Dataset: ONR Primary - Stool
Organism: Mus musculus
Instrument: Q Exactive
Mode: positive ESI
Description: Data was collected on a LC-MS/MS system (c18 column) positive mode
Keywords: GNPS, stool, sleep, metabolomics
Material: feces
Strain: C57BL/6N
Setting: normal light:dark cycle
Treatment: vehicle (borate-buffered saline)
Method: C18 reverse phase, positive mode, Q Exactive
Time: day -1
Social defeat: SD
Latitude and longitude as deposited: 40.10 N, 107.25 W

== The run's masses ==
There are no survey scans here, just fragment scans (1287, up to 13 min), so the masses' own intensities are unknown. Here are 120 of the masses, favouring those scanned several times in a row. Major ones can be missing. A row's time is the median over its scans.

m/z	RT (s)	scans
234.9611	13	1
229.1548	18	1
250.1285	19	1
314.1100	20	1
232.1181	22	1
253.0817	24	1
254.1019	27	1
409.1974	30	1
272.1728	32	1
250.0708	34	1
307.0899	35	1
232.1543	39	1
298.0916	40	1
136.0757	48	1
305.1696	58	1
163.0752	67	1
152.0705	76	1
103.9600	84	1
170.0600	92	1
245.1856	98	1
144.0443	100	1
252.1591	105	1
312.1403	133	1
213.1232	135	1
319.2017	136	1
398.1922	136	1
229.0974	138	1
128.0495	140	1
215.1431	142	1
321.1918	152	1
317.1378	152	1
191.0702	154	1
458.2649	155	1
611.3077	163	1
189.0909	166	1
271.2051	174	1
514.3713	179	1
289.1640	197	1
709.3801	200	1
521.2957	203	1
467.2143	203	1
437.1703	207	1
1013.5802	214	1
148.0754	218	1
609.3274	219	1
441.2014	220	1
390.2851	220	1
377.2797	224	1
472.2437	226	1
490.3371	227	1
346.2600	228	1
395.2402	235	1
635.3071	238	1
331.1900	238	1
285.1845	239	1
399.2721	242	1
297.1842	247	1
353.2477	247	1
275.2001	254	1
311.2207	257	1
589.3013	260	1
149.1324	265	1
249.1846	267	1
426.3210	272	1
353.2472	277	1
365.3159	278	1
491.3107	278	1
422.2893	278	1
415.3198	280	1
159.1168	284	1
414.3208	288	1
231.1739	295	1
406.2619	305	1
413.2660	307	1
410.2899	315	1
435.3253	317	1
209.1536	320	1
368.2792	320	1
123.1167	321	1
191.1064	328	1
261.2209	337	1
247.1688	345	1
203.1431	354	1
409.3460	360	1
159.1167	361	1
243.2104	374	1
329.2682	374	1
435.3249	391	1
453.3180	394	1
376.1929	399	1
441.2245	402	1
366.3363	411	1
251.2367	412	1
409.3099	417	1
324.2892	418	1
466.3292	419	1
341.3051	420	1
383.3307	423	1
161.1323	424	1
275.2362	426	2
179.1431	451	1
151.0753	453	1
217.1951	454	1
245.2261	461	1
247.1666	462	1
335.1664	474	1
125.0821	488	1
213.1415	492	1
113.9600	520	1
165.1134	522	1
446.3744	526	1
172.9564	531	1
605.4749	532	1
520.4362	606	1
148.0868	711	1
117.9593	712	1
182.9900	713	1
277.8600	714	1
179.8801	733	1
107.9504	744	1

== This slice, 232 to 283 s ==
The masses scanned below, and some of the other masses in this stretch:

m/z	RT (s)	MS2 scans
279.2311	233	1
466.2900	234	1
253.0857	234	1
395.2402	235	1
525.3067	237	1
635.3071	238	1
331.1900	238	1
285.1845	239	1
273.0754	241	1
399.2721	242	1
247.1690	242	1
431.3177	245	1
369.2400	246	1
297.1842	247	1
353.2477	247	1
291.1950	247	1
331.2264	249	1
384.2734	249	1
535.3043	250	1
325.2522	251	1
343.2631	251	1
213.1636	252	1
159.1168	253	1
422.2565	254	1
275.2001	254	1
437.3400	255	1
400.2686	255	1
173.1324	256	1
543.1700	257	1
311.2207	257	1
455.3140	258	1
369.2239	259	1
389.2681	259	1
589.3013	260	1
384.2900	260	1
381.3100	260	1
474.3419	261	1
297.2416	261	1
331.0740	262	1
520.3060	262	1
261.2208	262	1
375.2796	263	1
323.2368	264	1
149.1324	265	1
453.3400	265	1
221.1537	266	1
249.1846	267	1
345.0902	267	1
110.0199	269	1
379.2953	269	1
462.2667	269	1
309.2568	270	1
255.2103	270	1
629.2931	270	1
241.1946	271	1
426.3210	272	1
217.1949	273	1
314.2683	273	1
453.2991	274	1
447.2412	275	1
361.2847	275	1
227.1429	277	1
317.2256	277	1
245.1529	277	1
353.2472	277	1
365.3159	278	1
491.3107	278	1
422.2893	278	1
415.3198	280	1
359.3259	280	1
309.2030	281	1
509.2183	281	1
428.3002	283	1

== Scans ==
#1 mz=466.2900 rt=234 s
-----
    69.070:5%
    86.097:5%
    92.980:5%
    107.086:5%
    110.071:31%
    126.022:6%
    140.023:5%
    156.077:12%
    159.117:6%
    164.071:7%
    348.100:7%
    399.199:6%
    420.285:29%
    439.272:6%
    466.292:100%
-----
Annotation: Losses from the precursor: CH2O2 to 420.285. Small ions: 159.117 C12H15+, 156.077 C6H10N3O2+, 110.071 C5H8N3+, 107.086 C8H11+, 86.097 C5H12N+. Often a marker: 110.071 (histidine immonium), 86.097 (leucine or isoleucine immonium); isomers are possible. No confident formula. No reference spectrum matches.

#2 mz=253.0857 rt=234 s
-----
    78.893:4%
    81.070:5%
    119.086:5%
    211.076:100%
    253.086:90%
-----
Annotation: Ion formula C16H13O3+; adduct and structure open. (p = 0.98).
Possible structures for C16H12O3 [M+H]+ (probability):
  (9-oxo-10H-anthracen-2-yl) acetate, CC(=O)Oc1ccc2c(c1)C(=O)c1ccccc1C2 7%
  (3-phenyl-1-benzofuran-5-yl) acetate, CC(=O)Oc1ccc2occ(-c3ccccc3)c2c1 4%
  1-(7-acetyldibenzofuran-3-yl)ethanone, CC(=O)c1ccc2c(c1)oc1cc(C(C)=O)ccc12 4%
  none of these 85%

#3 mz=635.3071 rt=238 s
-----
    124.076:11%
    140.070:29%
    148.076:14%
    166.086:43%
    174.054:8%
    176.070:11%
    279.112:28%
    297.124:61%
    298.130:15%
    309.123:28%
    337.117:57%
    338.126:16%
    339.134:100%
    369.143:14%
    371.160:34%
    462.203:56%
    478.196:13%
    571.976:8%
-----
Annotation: Assigned product ions: 339.134 C19H19N2O4+, 297.124 C17H17N2O3+. Ion C34H43N4O8+, likely [M+H]+ of C34H42N4O8; structure open. (p = 0.87).
Possible structures for C34H42N4O8 [M+H]+ (probability):
  CCC1=C(C)C(Cc2[nH]c(C3c4[nH]c(CC5NC(=O)C(C)=C5CCO)c(C)c4C(=O)C3C(=O)OC)c(CCC(=O)O)c2C)NC1=O (in silico) 12%
  none of these 88%

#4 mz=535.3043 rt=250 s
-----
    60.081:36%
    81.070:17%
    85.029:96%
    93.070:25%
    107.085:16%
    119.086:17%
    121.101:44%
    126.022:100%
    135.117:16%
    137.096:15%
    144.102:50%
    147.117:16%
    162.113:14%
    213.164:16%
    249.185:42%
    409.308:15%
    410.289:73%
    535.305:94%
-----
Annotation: Peaks explained: 126.022 C2H8NO3S+, 85.029 C4H5O2+. Ion C25H47N2O8S+, likely [M+H]+ of C25H46N2O8S; structure open. (p = 0.82).
Possible structures for C25H46N2O8S [M+H]+ (probability):
  C[N+](C)(C)CC(CC(=O)[O-])OC(=O)CCCCCCCC=CCCCCCC(=O)NCCS(=O)(=O)O (in silico) 18%
  none of these 82%

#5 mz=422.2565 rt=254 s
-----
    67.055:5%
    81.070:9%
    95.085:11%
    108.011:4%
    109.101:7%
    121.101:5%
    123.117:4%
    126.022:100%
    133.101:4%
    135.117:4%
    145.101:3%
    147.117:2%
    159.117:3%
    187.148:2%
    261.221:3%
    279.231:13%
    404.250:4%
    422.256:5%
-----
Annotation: Peaks explained: 279.231 C18H31O2+, 126.022 C2H8NO3S+, 121.101 C9H13+, 109.101 C8H13+, 95.085 C7H11+, 81.070 C6H9+. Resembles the [M+H]+ spectrum of FA 18:2 amide of taurine (m/z 388.2516); the precursor differs by +H2O2. Formula C20H39NO6S, [M+H]+. Likely change: two hydroxyls across a double bond. Treat the relationship as a lead only.

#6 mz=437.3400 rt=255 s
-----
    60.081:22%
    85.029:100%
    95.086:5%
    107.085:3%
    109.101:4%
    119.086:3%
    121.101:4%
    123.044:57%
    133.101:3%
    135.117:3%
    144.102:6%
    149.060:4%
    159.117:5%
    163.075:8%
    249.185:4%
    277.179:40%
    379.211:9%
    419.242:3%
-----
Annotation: Small ions: 144.102 C7H14NO2+, 123.044 C7H7O2+, 85.029 C4H5O2+, 60.081 C3H10N+. Often a marker: 85.029 (the acylcarnitine marker); isomers are possible. No confident formula. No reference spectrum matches.

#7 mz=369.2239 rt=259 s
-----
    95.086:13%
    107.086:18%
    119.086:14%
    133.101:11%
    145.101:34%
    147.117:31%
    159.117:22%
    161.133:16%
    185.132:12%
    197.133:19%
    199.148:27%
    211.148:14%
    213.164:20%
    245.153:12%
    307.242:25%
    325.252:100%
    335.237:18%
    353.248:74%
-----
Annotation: Best ion formula, uncertain: C18H34NaO6+. This spectrum alone may not be enough to confirm it. (p = 0.66)

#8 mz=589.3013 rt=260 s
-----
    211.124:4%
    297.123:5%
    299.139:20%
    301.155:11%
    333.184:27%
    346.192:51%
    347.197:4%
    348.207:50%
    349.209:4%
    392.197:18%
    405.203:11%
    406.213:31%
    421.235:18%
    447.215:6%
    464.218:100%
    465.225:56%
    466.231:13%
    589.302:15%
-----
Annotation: Peaks explained: 464.218 C26H30N3O5+, 406.213 C24H28N3O3+, 348.207 C22H26N3O+, 346.192 C22H24N3O+. Ion C33H41N4O6+, likely [M+H]+ of C33H40N4O6; structure open. (p = 0.85). Class: Tetrapyrroles and derivatives.
Possible structures for C33H40N4O6 [M+H]+ (probability):
  CC=C1C(=CC2=NC(=Cc3[nH]c(CC4NC(=O)C(CC)=C4C)c(C)c3CCC(=O)O)C(CCC(=O)O)=C2C)NC(=O)C1C (in silico) 10%
  none of these 90%

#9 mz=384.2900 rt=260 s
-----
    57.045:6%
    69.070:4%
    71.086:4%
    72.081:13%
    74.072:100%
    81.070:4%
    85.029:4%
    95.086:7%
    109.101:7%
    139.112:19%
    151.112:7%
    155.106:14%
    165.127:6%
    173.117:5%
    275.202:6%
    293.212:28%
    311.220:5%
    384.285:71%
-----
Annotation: Small ions: 151.112 C10H15O+, 139.112 C9H15O+, 109.101 C8H13+, 74.072 C2H8N3+, 72.081 C4H10N+. No confident formula. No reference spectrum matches.

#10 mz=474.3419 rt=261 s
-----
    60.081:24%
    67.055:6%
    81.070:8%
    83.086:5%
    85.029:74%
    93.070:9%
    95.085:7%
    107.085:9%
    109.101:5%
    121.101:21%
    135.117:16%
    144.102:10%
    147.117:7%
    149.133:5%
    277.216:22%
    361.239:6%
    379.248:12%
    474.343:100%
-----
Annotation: A weak lead: CAR 18:1;O3, C25H47NO7, [M+H]+. (p = 0.70)

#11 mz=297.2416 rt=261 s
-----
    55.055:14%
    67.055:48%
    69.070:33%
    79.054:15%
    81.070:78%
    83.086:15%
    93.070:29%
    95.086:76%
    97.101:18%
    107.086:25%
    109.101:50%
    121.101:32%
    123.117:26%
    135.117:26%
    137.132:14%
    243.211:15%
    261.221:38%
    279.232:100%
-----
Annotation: Losses from the precursor: H2O to 279.232, 2 H2O to 261.221, 3 H2O to 243.211. Assigned product ions: 279.232 C18H31O2+, 81.070 C6H9+. A weak lead: FA 18:1;O2, C18H34O4, [M+H-H2O]+. (p = 0.55)

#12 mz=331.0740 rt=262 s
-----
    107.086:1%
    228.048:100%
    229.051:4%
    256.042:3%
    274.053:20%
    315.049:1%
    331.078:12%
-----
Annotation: Fragments: 274.053 C14H12NO3S+, 228.048 C13H10NOS+. Best ion formula, uncertain: C16H15N2O4S+. (p = 0.70).
Possible structures for C16H14N2O4S [M+H]+ (probability):
  CC(C(=O)NCC(=O)O)c1ccc2oc(-c3cccs3)nc2c1 (in silico) 12%
  none of these 88%

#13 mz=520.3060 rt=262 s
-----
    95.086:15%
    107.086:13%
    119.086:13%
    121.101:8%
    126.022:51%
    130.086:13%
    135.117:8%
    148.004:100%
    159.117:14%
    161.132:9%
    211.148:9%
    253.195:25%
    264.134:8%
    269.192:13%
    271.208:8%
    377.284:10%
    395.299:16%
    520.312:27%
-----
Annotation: Best ion formula, uncertain: C27H47NNaO5S+. This scan alone may not settle the call. (p = 0.74)

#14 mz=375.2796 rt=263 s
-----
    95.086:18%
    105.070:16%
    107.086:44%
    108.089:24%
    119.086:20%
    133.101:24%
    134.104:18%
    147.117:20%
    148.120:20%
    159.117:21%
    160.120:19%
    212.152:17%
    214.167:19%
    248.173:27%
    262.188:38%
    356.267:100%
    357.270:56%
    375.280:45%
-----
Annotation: Losses from the precursor: H2O to 357.270. Small ions: 159.117 C12H15+, 147.117 C11H15+, 133.101 C10H13+, 119.086 C9H11+, 107.086 C8H11+. No confident formula. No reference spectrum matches.

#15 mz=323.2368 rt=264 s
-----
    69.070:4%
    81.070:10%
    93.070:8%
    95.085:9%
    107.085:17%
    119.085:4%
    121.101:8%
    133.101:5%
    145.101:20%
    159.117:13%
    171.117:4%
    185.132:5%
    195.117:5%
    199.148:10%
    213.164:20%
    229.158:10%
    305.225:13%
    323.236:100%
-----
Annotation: Small ions: 159.117 C12H15+, 145.101 C11H13+, 107.085 C8H11+, 95.085 C7H11+, 81.070 C6H9+. No confident formula. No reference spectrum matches.

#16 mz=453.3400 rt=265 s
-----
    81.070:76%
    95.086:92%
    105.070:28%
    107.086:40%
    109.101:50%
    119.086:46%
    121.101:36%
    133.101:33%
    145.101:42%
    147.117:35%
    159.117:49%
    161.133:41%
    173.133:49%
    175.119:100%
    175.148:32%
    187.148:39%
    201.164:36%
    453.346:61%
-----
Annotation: Small ions: 173.133 C13H17+, 159.117 C12H15+, 109.101 C8H13+, 95.086 C7H11+, 81.070 C6H9+. No confident formula. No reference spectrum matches.

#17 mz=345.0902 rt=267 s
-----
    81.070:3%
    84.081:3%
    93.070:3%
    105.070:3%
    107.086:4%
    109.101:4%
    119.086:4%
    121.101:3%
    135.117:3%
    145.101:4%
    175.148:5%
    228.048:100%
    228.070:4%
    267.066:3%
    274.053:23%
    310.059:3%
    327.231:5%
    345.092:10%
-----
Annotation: Formula candidates: C17H17N2O4S+, score 0.71; C11H18N2NaO9+, score 0.29. Top candidate: [M+H]+ of C17H16N2O4S. Assuming C17H17N2O4S+: assigned ions: 274.053 C14H12NO3S+, 228.048 C13H10NOS+, 107.086 C8H11+. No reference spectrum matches.

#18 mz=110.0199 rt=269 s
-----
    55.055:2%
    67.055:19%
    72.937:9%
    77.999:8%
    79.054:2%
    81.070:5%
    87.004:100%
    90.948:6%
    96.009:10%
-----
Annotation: No confident formula. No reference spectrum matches.

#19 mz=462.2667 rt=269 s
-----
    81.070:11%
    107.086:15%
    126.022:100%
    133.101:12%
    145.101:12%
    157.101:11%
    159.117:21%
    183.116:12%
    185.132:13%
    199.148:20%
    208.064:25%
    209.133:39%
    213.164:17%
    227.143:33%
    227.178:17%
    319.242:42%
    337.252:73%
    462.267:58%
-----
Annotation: Assigned product ions: 337.252 C24H33O+, 319.242 C24H31+, 209.133 C16H17+, 126.022 C2H8NO3S+. Best ion formula, uncertain: C26H40NO4S+. (p = 0.64)

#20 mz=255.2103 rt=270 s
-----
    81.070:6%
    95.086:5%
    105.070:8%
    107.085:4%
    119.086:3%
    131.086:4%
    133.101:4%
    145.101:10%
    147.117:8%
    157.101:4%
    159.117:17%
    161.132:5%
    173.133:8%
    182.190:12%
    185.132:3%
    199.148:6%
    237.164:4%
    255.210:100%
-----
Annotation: Losses from the precursor: C4H8 to 199.148. Fragment formulas: 159.117 C12H15+, 145.101 C11H13+. Best ion formula, uncertain: C19H27+. (p = 0.84)

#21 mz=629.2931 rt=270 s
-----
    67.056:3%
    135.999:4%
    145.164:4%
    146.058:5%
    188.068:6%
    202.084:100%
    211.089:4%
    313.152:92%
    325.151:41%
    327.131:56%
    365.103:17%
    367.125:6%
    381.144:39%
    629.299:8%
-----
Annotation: Ion C33H42N4NaO7+, likely [M+Na]+ of C33H42N4O7; structure open. Another ion of the same compound would help confirm this. (p = 0.81)

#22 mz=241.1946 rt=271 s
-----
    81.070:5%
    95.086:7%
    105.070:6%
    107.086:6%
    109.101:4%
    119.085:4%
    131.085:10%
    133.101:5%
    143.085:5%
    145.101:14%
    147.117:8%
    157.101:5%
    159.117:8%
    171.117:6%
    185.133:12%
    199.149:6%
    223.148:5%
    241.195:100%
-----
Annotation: Losses from the precursor: C3H6 to 199.149, C4H8 to 185.133. Assigned product ions: 185.133 C14H17+, 145.101 C11H13+. Ion C18H25+, likely [M+H-2H2O]+ of C18H28O2; structure open. (p = 0.81).
Possible structures (probability):
  19 norandrosterone, CC12CCC3C4CCC(O)CC4CCC3C1CCC2=O as [M+H-2H2O]+ 26%
  CC1=C2CCC3C4=C(CCC3C2CC1)CC(O)CC4 as [M+H-H2O]+ 8%
  CC12CCC3C4=C(CCCC4)CCC3C1CCC2=O as [M+H-H2O]+ 3%
  none of these 63%

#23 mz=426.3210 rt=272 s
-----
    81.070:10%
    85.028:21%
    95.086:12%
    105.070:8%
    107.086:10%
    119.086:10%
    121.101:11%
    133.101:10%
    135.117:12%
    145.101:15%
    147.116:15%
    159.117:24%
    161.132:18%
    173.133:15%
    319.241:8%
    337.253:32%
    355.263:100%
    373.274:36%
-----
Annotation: Assigned product ions: 373.274 C24H37O3+, 355.263 C24H35O2+, 337.253 C24H33O+. Likely Muricholic acid, CC(CCC(=O)O)C1CCC2C3C(O)C(O)C4CC(O)CCC4(C)C3CCC12C (C24H40O5, [M+NH4]+). (p = 0.73).
Possible structures for C24H40O5 [M+NH4]+ (probability):
  Muricholic acid, CC(CCC(=O)O)C1CCC2C3C(O)C(O)C4CC(O)CCC4(C)C3CCC12C 73%
  CC(CCC(=O)O)C1CCC2C3C(O)CC4CC(O)CCC4(C)C3C(O)CC12C 5%
  none of these 22%

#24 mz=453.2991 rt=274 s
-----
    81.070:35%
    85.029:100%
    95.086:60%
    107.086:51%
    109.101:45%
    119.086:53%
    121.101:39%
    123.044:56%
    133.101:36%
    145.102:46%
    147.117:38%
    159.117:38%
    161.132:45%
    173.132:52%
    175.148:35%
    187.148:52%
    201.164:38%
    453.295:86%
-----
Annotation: Small ions: 173.132 C13H17+, 123.044 C7H7O2+, 119.086 C9H11+, 95.086 C7H11+, 85.029 C4H5O2+. No confident formula. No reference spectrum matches.

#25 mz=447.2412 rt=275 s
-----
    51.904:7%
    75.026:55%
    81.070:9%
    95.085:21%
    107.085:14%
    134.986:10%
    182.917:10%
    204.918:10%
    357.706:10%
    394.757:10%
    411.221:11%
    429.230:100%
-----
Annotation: Losses from the precursor: H2O to 429.230, 2 H2O to 411.221. Small ions: 107.085 C8H11+, 95.085 C7H11+, 81.070 C6H9+. Formula candidates: C22H39O7S+, score 0.16. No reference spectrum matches.

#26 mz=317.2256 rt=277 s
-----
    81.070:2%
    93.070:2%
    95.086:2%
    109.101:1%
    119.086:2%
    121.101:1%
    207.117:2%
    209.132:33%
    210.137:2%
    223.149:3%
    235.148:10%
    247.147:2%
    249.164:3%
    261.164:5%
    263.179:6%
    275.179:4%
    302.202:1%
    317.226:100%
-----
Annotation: Losses from the precursor: C3H6 to 275.179, C4H8 to 261.164. Fragments: 275.179 C21H23+, 263.179 C20H23+, 261.164 C20H21+, 235.148 C18H19+, 223.149 C17H19+, 209.132 C16H17+. Best ion formula, uncertain: C24H29+. (p = 0.52)

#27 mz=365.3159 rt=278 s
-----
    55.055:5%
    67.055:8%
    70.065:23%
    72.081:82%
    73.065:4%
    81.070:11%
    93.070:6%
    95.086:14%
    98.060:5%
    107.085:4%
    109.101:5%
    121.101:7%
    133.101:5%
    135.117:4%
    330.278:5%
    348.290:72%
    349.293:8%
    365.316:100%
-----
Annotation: Losses from the precursor: NH3 to 348.290. Fragments: 348.290 C22H38NO2+, 95.086 C7H11+, 72.081 C4H10N+, 70.065 C4H8N+. A weak lead: FA 18:3;O amide of putrescine, C22H40N2O2, [M+H]+. (p = 0.85)

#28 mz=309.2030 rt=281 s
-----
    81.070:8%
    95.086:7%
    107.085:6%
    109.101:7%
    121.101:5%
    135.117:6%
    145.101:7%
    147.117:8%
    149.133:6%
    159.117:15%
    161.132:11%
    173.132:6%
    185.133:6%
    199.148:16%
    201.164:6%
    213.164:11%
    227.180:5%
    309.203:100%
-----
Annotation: Peaks explained: 199.148 C15H19+, 161.132 C12H17+, 159.117 C12H15+. Best ion formula, uncertain: C16H30NaO4+. (p = 0.76)

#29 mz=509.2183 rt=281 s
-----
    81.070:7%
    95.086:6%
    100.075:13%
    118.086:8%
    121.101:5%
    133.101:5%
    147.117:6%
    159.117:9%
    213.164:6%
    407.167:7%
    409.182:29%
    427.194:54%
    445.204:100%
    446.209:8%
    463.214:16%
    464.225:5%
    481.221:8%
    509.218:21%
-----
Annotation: Losses from the precursor: CH2O2 to 463.214, CH2O2 + H2O to 445.204. Small ions: 159.117 C12H15+, 147.117 C11H15+, 118.086 C5H12NO2+, 95.086 C7H11+, 81.070 C6H9+. No confident formula. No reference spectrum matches.

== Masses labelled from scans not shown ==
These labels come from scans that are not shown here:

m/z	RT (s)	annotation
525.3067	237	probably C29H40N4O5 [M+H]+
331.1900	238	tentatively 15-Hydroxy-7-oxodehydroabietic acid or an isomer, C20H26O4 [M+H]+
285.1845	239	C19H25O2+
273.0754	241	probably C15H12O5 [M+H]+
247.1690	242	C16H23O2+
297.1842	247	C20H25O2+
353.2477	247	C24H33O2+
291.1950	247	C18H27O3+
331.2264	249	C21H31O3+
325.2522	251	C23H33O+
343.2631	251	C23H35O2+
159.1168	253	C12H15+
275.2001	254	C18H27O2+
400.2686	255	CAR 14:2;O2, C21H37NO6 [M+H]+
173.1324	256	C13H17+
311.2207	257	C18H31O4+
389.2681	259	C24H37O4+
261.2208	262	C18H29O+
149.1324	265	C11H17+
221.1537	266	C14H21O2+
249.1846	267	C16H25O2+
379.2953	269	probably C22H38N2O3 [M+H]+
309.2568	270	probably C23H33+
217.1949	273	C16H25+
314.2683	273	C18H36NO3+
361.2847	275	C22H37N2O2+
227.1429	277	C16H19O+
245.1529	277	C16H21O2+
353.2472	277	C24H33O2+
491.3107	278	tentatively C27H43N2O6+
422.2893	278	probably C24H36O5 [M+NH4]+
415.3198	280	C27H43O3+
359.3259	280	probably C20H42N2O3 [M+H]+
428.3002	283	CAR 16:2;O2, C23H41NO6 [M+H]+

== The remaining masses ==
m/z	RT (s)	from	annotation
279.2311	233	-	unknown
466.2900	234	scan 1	unknown
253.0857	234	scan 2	C16H13O3+
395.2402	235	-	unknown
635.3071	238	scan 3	probably C34H42N4O8 [M+H]+
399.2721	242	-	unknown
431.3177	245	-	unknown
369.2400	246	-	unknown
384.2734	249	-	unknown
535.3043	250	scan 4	probably C25H46N2O8S [M+H]+
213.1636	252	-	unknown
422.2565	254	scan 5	probably C20H39NO6S [M+H]+
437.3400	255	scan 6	unknown
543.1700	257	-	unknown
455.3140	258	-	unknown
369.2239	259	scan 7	tentatively C18H34NaO6+
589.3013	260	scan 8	probably C33H40N4O6 [M+H]+
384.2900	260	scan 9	unknown
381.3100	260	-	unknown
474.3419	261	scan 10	tentatively CAR 18:1;O3, C25H47NO7 [M+H]+
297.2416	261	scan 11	tentatively FA 18:1;O2, C18H34O4 [M+H-H2O]+
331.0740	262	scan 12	tentatively C16H15N2O4S+
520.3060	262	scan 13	tentatively C27H47NNaO5S+
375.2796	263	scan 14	unknown
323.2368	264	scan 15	unknown
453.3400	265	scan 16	unknown
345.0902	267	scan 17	unknown
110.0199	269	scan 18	unknown
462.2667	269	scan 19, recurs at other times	tentatively C26H40NO4S+ (perhaps background, or a peak's tail)
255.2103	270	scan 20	tentatively C19H27+
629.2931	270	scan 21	probably C33H42N4O7 [M+Na]+
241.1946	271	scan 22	probably C18H28O2 [M+H-2H2O]+
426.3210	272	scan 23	likely Muricholic acid, C24H40O5 [M+NH4]+
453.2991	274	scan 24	unknown
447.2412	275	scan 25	unknown
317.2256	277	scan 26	tentatively C24H29+
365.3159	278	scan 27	tentatively FA 18:3;O amide of putrescine, C22H40N2O2 [M+H]+
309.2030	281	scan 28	tentatively C16H30NaO4+
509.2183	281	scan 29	unknown